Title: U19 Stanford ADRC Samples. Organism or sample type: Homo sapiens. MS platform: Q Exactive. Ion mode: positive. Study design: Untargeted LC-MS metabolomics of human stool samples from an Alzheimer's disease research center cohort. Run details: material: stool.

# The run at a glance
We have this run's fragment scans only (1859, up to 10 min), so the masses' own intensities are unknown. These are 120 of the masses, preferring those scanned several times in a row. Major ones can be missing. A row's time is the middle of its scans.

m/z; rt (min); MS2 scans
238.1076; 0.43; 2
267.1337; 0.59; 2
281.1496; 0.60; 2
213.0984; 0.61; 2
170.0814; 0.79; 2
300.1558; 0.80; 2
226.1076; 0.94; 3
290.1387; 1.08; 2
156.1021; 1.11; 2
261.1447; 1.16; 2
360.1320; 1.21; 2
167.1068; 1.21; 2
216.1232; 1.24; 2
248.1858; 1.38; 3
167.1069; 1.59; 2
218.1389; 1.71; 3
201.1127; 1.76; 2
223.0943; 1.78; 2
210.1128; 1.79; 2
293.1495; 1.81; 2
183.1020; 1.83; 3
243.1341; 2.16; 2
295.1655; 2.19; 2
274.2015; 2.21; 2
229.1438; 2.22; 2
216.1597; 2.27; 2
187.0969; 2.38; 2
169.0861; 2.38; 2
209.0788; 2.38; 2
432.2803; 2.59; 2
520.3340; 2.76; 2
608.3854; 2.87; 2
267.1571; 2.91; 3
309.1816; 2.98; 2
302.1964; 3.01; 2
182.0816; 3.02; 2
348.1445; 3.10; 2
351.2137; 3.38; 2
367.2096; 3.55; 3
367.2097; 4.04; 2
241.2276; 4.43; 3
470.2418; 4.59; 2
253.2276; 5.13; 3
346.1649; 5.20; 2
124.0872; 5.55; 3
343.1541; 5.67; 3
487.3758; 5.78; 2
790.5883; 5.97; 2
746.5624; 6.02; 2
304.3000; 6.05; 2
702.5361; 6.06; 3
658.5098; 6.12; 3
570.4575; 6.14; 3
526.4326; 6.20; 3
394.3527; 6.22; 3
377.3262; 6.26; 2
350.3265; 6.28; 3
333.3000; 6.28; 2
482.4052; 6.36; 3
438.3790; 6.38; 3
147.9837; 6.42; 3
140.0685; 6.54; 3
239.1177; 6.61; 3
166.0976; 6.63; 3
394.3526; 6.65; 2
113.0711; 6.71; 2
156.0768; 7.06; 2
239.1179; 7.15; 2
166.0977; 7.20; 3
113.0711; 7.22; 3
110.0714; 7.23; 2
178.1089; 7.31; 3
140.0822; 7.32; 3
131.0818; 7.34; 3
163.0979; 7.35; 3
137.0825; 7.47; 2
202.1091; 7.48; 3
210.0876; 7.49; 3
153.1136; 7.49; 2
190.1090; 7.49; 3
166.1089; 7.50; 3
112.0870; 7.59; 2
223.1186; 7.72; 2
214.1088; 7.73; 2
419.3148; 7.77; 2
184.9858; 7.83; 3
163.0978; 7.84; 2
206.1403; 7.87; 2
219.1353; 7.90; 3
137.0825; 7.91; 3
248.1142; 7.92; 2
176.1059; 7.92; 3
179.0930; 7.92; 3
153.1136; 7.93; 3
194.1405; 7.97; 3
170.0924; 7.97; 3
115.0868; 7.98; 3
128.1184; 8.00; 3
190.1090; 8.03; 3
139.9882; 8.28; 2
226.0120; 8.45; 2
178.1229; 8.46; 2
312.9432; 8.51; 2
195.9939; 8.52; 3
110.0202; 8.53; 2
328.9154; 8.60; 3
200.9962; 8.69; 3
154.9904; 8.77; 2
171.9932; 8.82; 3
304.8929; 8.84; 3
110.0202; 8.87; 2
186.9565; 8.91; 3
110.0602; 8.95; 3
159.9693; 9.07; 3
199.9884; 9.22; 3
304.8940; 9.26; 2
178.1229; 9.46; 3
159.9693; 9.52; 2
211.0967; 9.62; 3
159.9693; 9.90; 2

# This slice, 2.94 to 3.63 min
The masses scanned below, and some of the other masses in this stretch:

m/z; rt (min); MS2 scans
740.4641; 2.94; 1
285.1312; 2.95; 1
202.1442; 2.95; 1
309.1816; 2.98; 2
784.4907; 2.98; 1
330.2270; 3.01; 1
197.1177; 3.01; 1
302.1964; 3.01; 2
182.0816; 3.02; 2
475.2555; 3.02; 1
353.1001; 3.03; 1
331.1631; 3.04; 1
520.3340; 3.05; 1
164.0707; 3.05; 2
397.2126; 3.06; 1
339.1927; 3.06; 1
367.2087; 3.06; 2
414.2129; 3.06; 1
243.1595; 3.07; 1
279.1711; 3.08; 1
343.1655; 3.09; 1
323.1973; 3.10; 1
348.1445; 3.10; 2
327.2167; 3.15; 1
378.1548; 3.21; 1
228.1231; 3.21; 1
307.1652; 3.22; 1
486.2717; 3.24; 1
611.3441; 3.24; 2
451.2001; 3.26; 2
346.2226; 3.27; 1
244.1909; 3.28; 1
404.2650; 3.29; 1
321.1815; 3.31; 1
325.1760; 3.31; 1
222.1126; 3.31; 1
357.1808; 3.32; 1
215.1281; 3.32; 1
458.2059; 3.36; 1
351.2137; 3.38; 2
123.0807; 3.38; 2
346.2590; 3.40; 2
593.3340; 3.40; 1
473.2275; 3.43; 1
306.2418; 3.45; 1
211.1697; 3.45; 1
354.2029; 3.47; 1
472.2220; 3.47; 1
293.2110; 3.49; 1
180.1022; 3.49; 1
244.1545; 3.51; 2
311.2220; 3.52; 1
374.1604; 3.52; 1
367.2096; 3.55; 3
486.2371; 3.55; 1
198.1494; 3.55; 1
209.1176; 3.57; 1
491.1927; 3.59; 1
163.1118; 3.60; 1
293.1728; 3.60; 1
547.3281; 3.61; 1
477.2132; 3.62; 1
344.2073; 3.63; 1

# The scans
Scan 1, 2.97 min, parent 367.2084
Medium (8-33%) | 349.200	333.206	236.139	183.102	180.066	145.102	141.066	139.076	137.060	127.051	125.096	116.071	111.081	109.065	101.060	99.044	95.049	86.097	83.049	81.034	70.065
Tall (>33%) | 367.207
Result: Small ions: 145.102 C11H13+, 141.066 C6H9N2O2+, 139.076 C8H11O2+, 137.060 C8H9O2+, 127.051 C5H7N2O2+, 125.096 C8H13O+, 116.071 C5H10NO2+, 111.081 C7H11O+, 109.065 C7H9O+, 101.060 C5H9O2+, 99.044 C5H7O2+, 95.049 C6H7O+, 86.097 C5H12N+, 83.049 C5H7O+, 81.034 C5H5O+, 70.065 C4H8N+. Commonly read as 86.097 (leucine or isoleucine immonium), 70.065 (proline immonium), though other structures fit. Tentative formulas, best first: C16H27N6O4+, score 0.48. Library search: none.

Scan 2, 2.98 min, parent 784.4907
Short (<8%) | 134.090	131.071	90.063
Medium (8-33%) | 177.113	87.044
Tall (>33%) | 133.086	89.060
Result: Likely HO-PEG17-OH, OCCOCCOCCOCCOCCOCCOCCOCCOCCOCCOCCOCCOCCOCCOCCOCCOCCO (C34H70O18, [M+NH4]+). Confidence 0.87. Likely class: Organooxygen compounds.
Peak formulas, by exact mass: m/z 87.044 C4H7O2+ | m/z 89.060 C4H9O2+ (*CCOCCO) | m/z 131.071 C6H11O3+ | m/z 133.086 C6H13O3+ (*CCOCCOCCO) | m/z 177.113 C8H17O4+ (*CCOCCOCCOCCO)
Candidates for C34H70O18 [M+NH4]+, with the chance of each: HO-PEG17-OH, OCCOCCOCCOCCOCCOCCOCCOCCOCCOCCOCCOCCOCCOCCOCCOCCOCCO 0.87 | none of these 0.13

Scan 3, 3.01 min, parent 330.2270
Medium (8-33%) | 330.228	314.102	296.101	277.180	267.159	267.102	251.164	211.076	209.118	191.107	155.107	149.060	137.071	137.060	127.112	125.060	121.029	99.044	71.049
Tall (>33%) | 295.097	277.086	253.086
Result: C17H32NO5+; most likely C17H28O5 as [M+NH4]+. No structure assigned. Some main peaks are unassigned, so the spectrum may be mixed.

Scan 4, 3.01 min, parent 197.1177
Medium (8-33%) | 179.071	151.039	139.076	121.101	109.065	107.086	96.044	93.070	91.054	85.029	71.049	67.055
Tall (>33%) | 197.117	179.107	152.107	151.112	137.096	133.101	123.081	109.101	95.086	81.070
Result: Mass differences fit H2O to 179.107, CH2O2 to 151.112, C2H4O2 to 137.096, CH2O2 + H2O to 133.101. Small ions: 152.107 C9H14NO+, 151.112 C10H15O+, 139.076 C8H11O2+, 137.096 C9H13O+, 133.101 C10H13+, 123.081 C8H11O+, 121.101 C9H13+, 109.101 C8H13+, 109.065 C7H9O+, 107.086 C8H11+, 95.086 C7H11+, 93.070 C7H9+, 91.054 C7H7+, 85.029 C4H5O2+, 81.070 C6H9+, 71.049 C4H7O+, 67.055 C5H7+. Commonly read as 91.054 (benzyl or tropylium), though other structures fit. Formula: undetermined. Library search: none.

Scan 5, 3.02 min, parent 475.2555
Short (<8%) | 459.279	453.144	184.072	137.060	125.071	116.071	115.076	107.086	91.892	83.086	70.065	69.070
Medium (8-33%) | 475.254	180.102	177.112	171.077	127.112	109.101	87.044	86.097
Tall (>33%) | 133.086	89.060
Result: Small ions: 171.077 C7H11N2O3+, 133.086 C6H13O3+, 127.112 C8H15O+, 109.101 C8H13+, 89.060 C4H9O2+, 87.044 C4H7O2+, 86.097 C5H12N+, 70.065 C4H8N+. Commonly read as 133.086 (polyethylene glycol unit), 89.060 (polyethylene glycol unit), though other structures fit. Tentative formulas, best first: C24H35N4O6+, score 0.27. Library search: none.

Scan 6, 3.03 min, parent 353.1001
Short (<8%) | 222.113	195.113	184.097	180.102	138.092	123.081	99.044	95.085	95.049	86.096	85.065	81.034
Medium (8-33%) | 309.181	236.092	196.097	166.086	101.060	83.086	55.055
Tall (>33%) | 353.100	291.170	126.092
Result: Small ions: 166.086 C9H12NO2+, 138.092 C8H12NO+, 126.092 C7H12NO+, 123.081 C8H11O+, 101.060 C5H9O2+, 99.044 C5H7O2+, 95.085 C7H11+, 95.049 C6H7O+, 86.096 C5H12N+, 85.065 C5H9O+, 83.086 C6H11+, 81.034 C5H5O+, 55.055 C4H7+. Formula: undetermined. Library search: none.

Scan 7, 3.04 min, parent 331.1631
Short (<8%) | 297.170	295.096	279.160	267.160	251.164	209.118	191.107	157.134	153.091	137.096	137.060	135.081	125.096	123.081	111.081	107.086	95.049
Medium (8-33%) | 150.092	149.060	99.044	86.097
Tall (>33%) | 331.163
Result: Best ion formula, uncertain: C16H24N2NaO4+. This ion alone may not settle the call. Confidence 0.53.
Peak formulas, by exact mass: m/z 86.097 C5H12N+ | m/z 95.049 C6H7O+ | m/z 99.044 C5H7O2+ | m/z 107.086 C8H11+ | m/z 111.081 C7H11O+ | m/z 123.081 C8H11O+ | m/z 125.096 C8H13O+ | m/z 135.081 C9H11O+ | m/z 137.060 C8H9O2+ | m/z 137.096 C9H13O+ | m/z 149.060 C9H9O2+ | m/z 150.092 C9H12NO+ | m/z 153.091 C9H13O2+ | m/z 157.134 C8H17N2O+ | m/z 191.107 C12H15O2+ | m/z 209.118 C12H17O3+ | m/z 251.164 C15H23O3+ | m/z 267.160 C15H23O4+ | m/z 279.160 C16H23O4+ | m/z 331.163 C16H24N2NaO4+ precursor

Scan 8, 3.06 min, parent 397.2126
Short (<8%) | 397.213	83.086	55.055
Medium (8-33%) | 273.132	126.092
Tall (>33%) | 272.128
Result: Best ion formula, uncertain: C23H29N2O4+. Confidence 0.67.
Peak formulas, by exact mass: m/z 55.055 C4H7+ | m/z 83.086 C6H11+ | m/z 126.092 C7H12NO+ | m/z 272.128 C16H18NO3+ | m/z 397.213 C23H29N2O4+ precursor

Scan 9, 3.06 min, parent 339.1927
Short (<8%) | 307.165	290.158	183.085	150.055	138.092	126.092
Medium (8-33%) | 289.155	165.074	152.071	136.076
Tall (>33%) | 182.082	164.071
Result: Small ions: 152.071 C8H10NO2+, 136.076 C8H10NO+, 126.092 C7H12NO+. Formula: undetermined. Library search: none.

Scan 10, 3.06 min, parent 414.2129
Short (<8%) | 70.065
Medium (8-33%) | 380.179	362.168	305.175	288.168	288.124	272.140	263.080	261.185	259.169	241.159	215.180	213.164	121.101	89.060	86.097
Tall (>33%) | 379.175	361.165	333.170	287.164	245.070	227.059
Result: C20H32NO8+; most likely C20H28O8 as [M+NH4]+. No structure assigned. Confidence 0.96.
Peak formulas, by exact mass: m/z 89.060 C4H9O2+ | m/z 121.101 C9H13+ | m/z 213.164 C16H21+ | m/z 215.180 C16H23+ | m/z 241.159 C17H21O+ | m/z 259.169 C17H23O2+ | m/z 261.185 C17H25O2+ | m/z 287.164 C18H23O3+ | m/z 305.175 C18H25O4+ | m/z 333.170 C19H25O5+ | m/z 361.165 C20H25O6+ | m/z 379.175 C20H27O7+

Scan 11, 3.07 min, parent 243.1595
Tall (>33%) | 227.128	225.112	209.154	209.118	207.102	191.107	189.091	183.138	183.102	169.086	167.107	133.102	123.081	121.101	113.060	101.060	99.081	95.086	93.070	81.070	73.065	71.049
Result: Mass differences fit C2H4O2 to 183.138. Small ions: 169.086 C9H13O3+, 167.107 C10H15O2+, 123.081 C8H11O+, 121.101 C9H13+, 113.060 C6H9O2+, 101.060 C5H9O2+, 99.081 C6H11O+, 95.086 C7H11+, 93.070 C7H9+, 81.070 C6H9+, 73.065 C4H9O+, 71.049 C4H7O+. Formula: undetermined. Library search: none.

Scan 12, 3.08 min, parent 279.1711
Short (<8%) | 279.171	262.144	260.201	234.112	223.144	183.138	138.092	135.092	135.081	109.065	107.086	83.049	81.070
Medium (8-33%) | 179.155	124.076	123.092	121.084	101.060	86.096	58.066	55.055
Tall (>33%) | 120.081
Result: Best ion formula, uncertain: C15H23N2O3+. Confidence 0.60. Likely class: Carboxylic acids and derivatives.
Peak formulas, by exact mass: m/z 55.055 C4H7+ | m/z 58.066 C3H8N+ | m/z 81.070 C6H9+ | m/z 83.049 C5H7O+ | m/z 86.096 C5H12N+ | m/z 101.060 C5H9O2+ | m/z 109.065 C7H9O+ | m/z 120.081 C8H10N+ | m/z 123.092 C7H11N2+ | m/z 124.076 C7H10NO+ | m/z 135.081 C9H11O+ | m/z 135.092 C8H11N2+ | m/z 138.092 C8H12NO+ | m/z 179.155 C11H19N2+ | m/z 183.138 C11H19O2+ | m/z 223.144 C12H19N2O2+ | m/z 234.112 C13H16NO3+ | m/z 262.144 C15H20NO3+ | m/z 279.171 C15H23N2O3+ precursor

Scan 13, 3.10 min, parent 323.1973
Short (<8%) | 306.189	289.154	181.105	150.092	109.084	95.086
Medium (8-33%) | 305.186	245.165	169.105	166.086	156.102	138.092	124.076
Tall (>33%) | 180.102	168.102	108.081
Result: Best ion formula, uncertain: C17H27N2O4+. Confidence 0.64.
Peak formulas, by exact mass: m/z 95.086 C7H11+ | m/z 108.081 C7H10N+ | m/z 124.076 C7H10NO+ | m/z 138.092 C8H12NO+ | m/z 150.092 C9H12NO+ | m/z 156.102 C8H14NO2+ | m/z 166.086 C9H12NO2+ | m/z 168.102 C9H14NO2+ | m/z 180.102 C10H14NO2+ | m/z 245.165 C15H21N2O+ | m/z 289.154 C16H21N2O3+ | m/z 305.186 C17H25N2O3+

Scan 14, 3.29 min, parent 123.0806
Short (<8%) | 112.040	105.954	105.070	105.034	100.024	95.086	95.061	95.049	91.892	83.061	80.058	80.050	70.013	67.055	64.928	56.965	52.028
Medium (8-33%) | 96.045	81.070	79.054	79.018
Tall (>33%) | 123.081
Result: C8H11O+; most likely C8H10O as [M+H]+. No structure assigned. Confidence 0.96.
Peak formulas, by exact mass: m/z 67.055 C5H7+ | m/z 79.018 C5H3O+ | m/z 79.054 C6H7+ | m/z 81.070 C6H9+ | m/z 95.049 C6H7O+ | m/z 95.086 C7H11+ | m/z 105.070 C8H9+ | m/z 123.081 C8H11O+ precursor

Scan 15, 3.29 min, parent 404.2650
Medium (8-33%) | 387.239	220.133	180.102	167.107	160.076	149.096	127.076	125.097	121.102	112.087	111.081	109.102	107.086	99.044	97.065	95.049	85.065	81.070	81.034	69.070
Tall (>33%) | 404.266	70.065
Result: C21H34N5O3+; most likely C21H33N5O3 as [M+H]+. No structure assigned. This scan alone may not settle the call. Confidence 0.73.
Peak formulas, by exact mass: m/z 69.070 C5H9+ | m/z 70.065 C4H8N+ | m/z 81.034 C5H5O+ | m/z 81.070 C6H9+ | m/z 85.065 C5H9O+ | m/z 95.049 C6H7O+ | m/z 97.065 C6H9O+ | m/z 99.044 C5H7O2+ | m/z 107.086 C8H11+ | m/z 109.102 C8H13+ | m/z 111.081 C7H11O+ | m/z 112.087 C5H10N3+ | m/z 121.102 C9H13+ | m/z 125.097 C8H13O+ | m/z 127.076 C7H11O2+ | m/z 149.096 C10H13O+ | m/z 160.076 C10H10NO+ | m/z 167.107 C10H15O2+ | m/z 180.102 C10H14NO2+ | m/z 220.133 C13H18NO2+ | m/z 387.239 C21H31N4O3+ | m/z 404.266 C21H34N5O3+ precursor

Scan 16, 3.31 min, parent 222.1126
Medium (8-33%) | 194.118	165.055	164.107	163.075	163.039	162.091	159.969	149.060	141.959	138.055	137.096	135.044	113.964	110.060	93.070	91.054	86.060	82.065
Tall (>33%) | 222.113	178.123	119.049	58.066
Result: Composition C12H16NO3+; not identified further. Confidence 0.99.
Peak formulas, by exact mass: m/z 58.066 C3H8N+ | m/z 82.065 C5H8N+ | m/z 86.060 C4H8NO+ | m/z 91.054 C7H7+ | m/z 93.070 C7H9+ | m/z 110.060 C6H8NO+ | m/z 119.049 C8H7O+ | m/z 135.044 C8H7O2+ | m/z 137.096 C9H13O+ | m/z 138.055 C7H8NO2+ | m/z 149.060 C9H9O2+ | m/z 162.091 C10H12NO+ | m/z 163.039 C9H7O3+ | m/z 163.075 C10H11O2+ | m/z 164.107 C10H14NO+ | m/z 165.055 C9H9O3+ | m/z 178.123 C11H16NO+ | m/z 194.118 C11H16NO2+ | m/z 222.113 C12H16NO3+ precursor

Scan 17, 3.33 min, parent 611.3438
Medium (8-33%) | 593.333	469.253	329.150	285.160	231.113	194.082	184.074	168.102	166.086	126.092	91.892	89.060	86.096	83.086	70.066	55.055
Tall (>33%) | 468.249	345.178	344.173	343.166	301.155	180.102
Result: C33H47N4O7+; most likely C33H46N4O7 as [M+H]+. No structure assigned. Confidence 0.93. Likely class: Tetrapyrroles and derivatives.
Peak formulas, by exact mass: m/z 55.055 C4H7+ | m/z 70.066 C4H8N+ | m/z 83.086 C6H11+ | m/z 86.096 C5H12N+ | m/z 126.092 C7H12NO+ | m/z 166.086 C9H12NO2+ | m/z 168.102 C9H14NO2+ | m/z 180.102 C10H14NO2+ | m/z 194.082 C10H12NO3+ | m/z 231.113 C13H15N2O2+ | m/z 285.160 C17H21N2O2+ | m/z 301.155 C17H21N2O3+ | m/z 329.150 C18H21N2O4+ | m/z 343.166 C19H23N2O4+ | m/z 344.173 C19H24N2O4+• | m/z 468.249 C26H34N3O5+ | m/z 593.333 C33H45N4O6+

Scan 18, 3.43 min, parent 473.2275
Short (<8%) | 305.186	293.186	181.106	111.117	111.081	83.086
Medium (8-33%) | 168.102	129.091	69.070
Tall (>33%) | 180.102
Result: Small ions: 129.091 C7H13O2+, 69.070 C5H9+. Formula: undetermined. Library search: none.

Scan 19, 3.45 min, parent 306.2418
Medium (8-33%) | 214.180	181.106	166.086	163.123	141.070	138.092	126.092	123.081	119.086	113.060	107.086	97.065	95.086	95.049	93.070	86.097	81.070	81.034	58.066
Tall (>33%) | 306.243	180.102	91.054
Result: Small ions: 138.092 C8H12NO+, 126.092 C7H12NO+, 123.081 C8H11O+, 119.086 C9H11+, 113.060 C6H9O2+, 107.086 C8H11+, 97.065 C6H9O+, 95.086 C7H11+, 95.049 C6H7O+, 93.070 C7H9+, 91.054 C7H7+, 86.097 C5H12N+, 81.070 C6H9+, 81.034 C5H5O+, 58.066 C3H8N+. Commonly read as 91.054 (benzyl or tropylium), though other structures fit. Formula: undetermined. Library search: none.

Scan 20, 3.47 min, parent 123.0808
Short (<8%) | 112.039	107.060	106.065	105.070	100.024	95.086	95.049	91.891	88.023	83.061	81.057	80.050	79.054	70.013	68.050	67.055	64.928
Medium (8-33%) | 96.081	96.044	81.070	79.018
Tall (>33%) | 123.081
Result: C8H11O+; most likely C8H10O as [M+H]+. No structure assigned.

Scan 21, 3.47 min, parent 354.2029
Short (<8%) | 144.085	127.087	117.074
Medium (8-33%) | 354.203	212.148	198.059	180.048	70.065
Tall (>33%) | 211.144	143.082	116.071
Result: Best ion formula, uncertain: C17H28N3O5+. This spectrum alone may not be enough to confirm it. Confidence 0.63.
Peak formulas, by exact mass: m/z 70.065 C4H8N+ | m/z 116.071 C5H10NO2+ | m/z 143.082 C6H11N2O2+ | m/z 211.144 C11H19N2O2+ | m/z 354.203 C17H28N3O5+ precursor

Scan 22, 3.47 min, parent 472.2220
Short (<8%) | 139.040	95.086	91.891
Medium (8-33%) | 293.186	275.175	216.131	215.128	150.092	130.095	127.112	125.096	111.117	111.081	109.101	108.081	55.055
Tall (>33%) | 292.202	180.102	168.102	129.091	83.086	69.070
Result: Small ions: 168.102 C9H14NO2+, 150.092 C9H12NO+, 139.040 C7H7O3+, 129.091 C7H13O2+, 127.112 C8H15O+, 125.096 C8H13O+, 111.117 C8H15+, 111.081 C7H11O+, 109.101 C8H13+, 108.081 C7H10N+, 95.086 C7H11+, 83.086 C6H11+, 69.070 C5H9+, 55.055 C4H7+. Formula: undetermined. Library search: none.

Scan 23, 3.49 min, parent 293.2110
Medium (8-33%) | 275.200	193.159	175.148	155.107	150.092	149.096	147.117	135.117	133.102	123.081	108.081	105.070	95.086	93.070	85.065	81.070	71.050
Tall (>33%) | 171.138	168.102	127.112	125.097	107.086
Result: Composition C18H29O3+; not identified further. Confidence 1.00.
Peak formulas, by exact mass: m/z 71.050 C4H7O+ | m/z 81.070 C6H9+ | m/z 85.065 C5H9O+ | m/z 93.070 C7H9+ | m/z 95.086 C7H11+ | m/z 105.070 C8H9+ | m/z 107.086 C8H11+ | m/z 123.081 C8H11O+ | m/z 125.097 C8H13O+ | m/z 127.112 C8H15O+ | m/z 133.102 C10H13+ | m/z 135.117 C10H15+ | m/z 147.117 C11H15+ | m/z 149.096 C10H13O+ | m/z 155.107 C9H15O2+ | m/z 171.138 C10H19O2+ | m/z 175.148 C13H19+ | m/z 193.159 C13H21O+ | m/z 275.200 C18H27O2+

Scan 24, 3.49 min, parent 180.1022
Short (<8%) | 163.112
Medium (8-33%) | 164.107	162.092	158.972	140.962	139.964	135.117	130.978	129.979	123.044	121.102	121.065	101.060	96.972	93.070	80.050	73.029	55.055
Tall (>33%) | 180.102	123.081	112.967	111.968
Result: Best ion formula, uncertain: C10H14NO2+. Confidence 0.87.
Peak formulas, by exact mass: m/z 55.055 C4H7+ | m/z 73.029 C3H5O2+ | m/z 80.050 C5H6N+ | m/z 93.070 C7H9+ | m/z 101.060 C5H9O2+ | m/z 121.065 C8H9O+ | m/z 121.102 C9H13+ | m/z 123.044 C7H7O2+ | m/z 123.081 C8H11O+ | m/z 162.092 C10H12NO+ | m/z 180.102 C10H14NO2+ precursor

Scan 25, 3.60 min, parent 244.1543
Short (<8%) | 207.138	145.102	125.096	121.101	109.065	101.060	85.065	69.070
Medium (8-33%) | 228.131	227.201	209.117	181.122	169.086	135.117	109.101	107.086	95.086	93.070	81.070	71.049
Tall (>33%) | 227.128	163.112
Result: Composition C12H22NO4+; not identified further. Confidence 1.00.
Peak formulas, by exact mass: m/z 69.070 C5H9+ | m/z 71.049 C4H7O+ | m/z 81.070 C6H9+ | m/z 85.065 C5H9O+ | m/z 93.070 C7H9+ | m/z 95.086 C7H11+ | m/z 101.060 C5H9O2+ | m/z 107.086 C8H11+ | m/z 109.065 C7H9O+ | m/z 109.101 C8H13+ | m/z 121.101 C9H13+ | m/z 125.096 C8H13O+ | m/z 135.117 C10H15+ | m/z 145.102 C11H13+ | m/z 163.112 C11H15O+ | m/z 169.086 C9H13O3+ | m/z 181.122 C11H17O2+ | m/z 209.117 C12H17O3+ | m/z 227.128 C12H19O4+

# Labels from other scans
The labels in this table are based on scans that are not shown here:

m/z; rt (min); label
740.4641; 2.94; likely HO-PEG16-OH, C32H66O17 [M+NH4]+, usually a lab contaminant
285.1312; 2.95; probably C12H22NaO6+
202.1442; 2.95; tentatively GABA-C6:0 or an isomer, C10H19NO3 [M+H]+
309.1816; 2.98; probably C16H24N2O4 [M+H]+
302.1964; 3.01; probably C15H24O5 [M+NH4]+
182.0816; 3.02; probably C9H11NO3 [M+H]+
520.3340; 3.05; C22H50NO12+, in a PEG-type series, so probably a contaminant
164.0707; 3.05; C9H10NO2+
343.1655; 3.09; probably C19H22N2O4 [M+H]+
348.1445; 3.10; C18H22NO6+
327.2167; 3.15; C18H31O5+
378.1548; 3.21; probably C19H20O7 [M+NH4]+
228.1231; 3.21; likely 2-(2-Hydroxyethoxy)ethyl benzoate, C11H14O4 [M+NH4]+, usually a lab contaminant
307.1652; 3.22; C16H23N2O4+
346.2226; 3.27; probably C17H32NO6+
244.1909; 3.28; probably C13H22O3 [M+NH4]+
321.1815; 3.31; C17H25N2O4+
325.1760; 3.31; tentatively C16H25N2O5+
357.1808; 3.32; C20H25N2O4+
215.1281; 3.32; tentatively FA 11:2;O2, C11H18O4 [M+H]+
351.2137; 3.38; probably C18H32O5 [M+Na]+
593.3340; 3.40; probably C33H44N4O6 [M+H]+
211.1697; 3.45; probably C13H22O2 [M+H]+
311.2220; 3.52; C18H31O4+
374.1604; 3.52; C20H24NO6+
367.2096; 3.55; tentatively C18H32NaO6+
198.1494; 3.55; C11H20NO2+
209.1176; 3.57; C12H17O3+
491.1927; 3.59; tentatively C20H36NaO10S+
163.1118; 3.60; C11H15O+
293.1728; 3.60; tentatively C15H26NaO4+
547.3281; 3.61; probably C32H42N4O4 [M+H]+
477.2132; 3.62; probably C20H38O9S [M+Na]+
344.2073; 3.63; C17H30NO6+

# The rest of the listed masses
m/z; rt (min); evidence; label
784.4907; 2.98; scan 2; likely HO-PEG17-OH, C34H70O18 [M+NH4]+, usually a lab contaminant
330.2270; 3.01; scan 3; probably C17H28O5 [M+NH4]+ (the spectrum may be mixed)
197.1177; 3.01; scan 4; no label
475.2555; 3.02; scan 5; no label
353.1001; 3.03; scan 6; no label
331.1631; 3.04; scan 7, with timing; probably [M+Na]+ of the molecule that gives 309.1816 (C16H24N2O4)
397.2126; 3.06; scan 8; tentatively C23H29N2O4+
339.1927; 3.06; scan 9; no label
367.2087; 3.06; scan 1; no label
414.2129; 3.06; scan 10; probably C20H28O8 [M+NH4]+
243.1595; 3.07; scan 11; no label
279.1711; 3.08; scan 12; tentatively C15H23N2O3+
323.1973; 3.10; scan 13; tentatively C17H27N2O4+
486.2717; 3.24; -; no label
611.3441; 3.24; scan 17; probably C33H46N4O7 [M+H]+
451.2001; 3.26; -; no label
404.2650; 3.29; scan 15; probably C21H33N5O3 [M+H]+
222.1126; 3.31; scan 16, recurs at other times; C12H16NO3+ (perhaps background, or a peak's tail)
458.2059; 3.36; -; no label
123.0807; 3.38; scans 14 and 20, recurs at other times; probably C8H10O [M+H]+ (perhaps background, or a peak's tail)
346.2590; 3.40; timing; probably [M+NH4]+ of the molecule that gives 351.2137 (C18H32O5)
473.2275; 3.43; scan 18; no label
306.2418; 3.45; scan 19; no label
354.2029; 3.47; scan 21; tentatively C17H28N3O5+
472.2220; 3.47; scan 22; no label
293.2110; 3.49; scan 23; C18H29O3+
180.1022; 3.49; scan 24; tentatively C10H14NO2+
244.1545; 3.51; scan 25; C12H22NO4+
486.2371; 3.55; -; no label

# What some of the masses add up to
- At 2.98 min, 2 masses probably come from one molecule, C16H24N2O4: 309.1816 [M+H]+ and 331.1631 [M+Na]+.
- At 3.38 min, 2 masses probably come from one molecule, C18H32O5: 351.2137 [M+Na]+ and 346.2590 [M+NH4]+.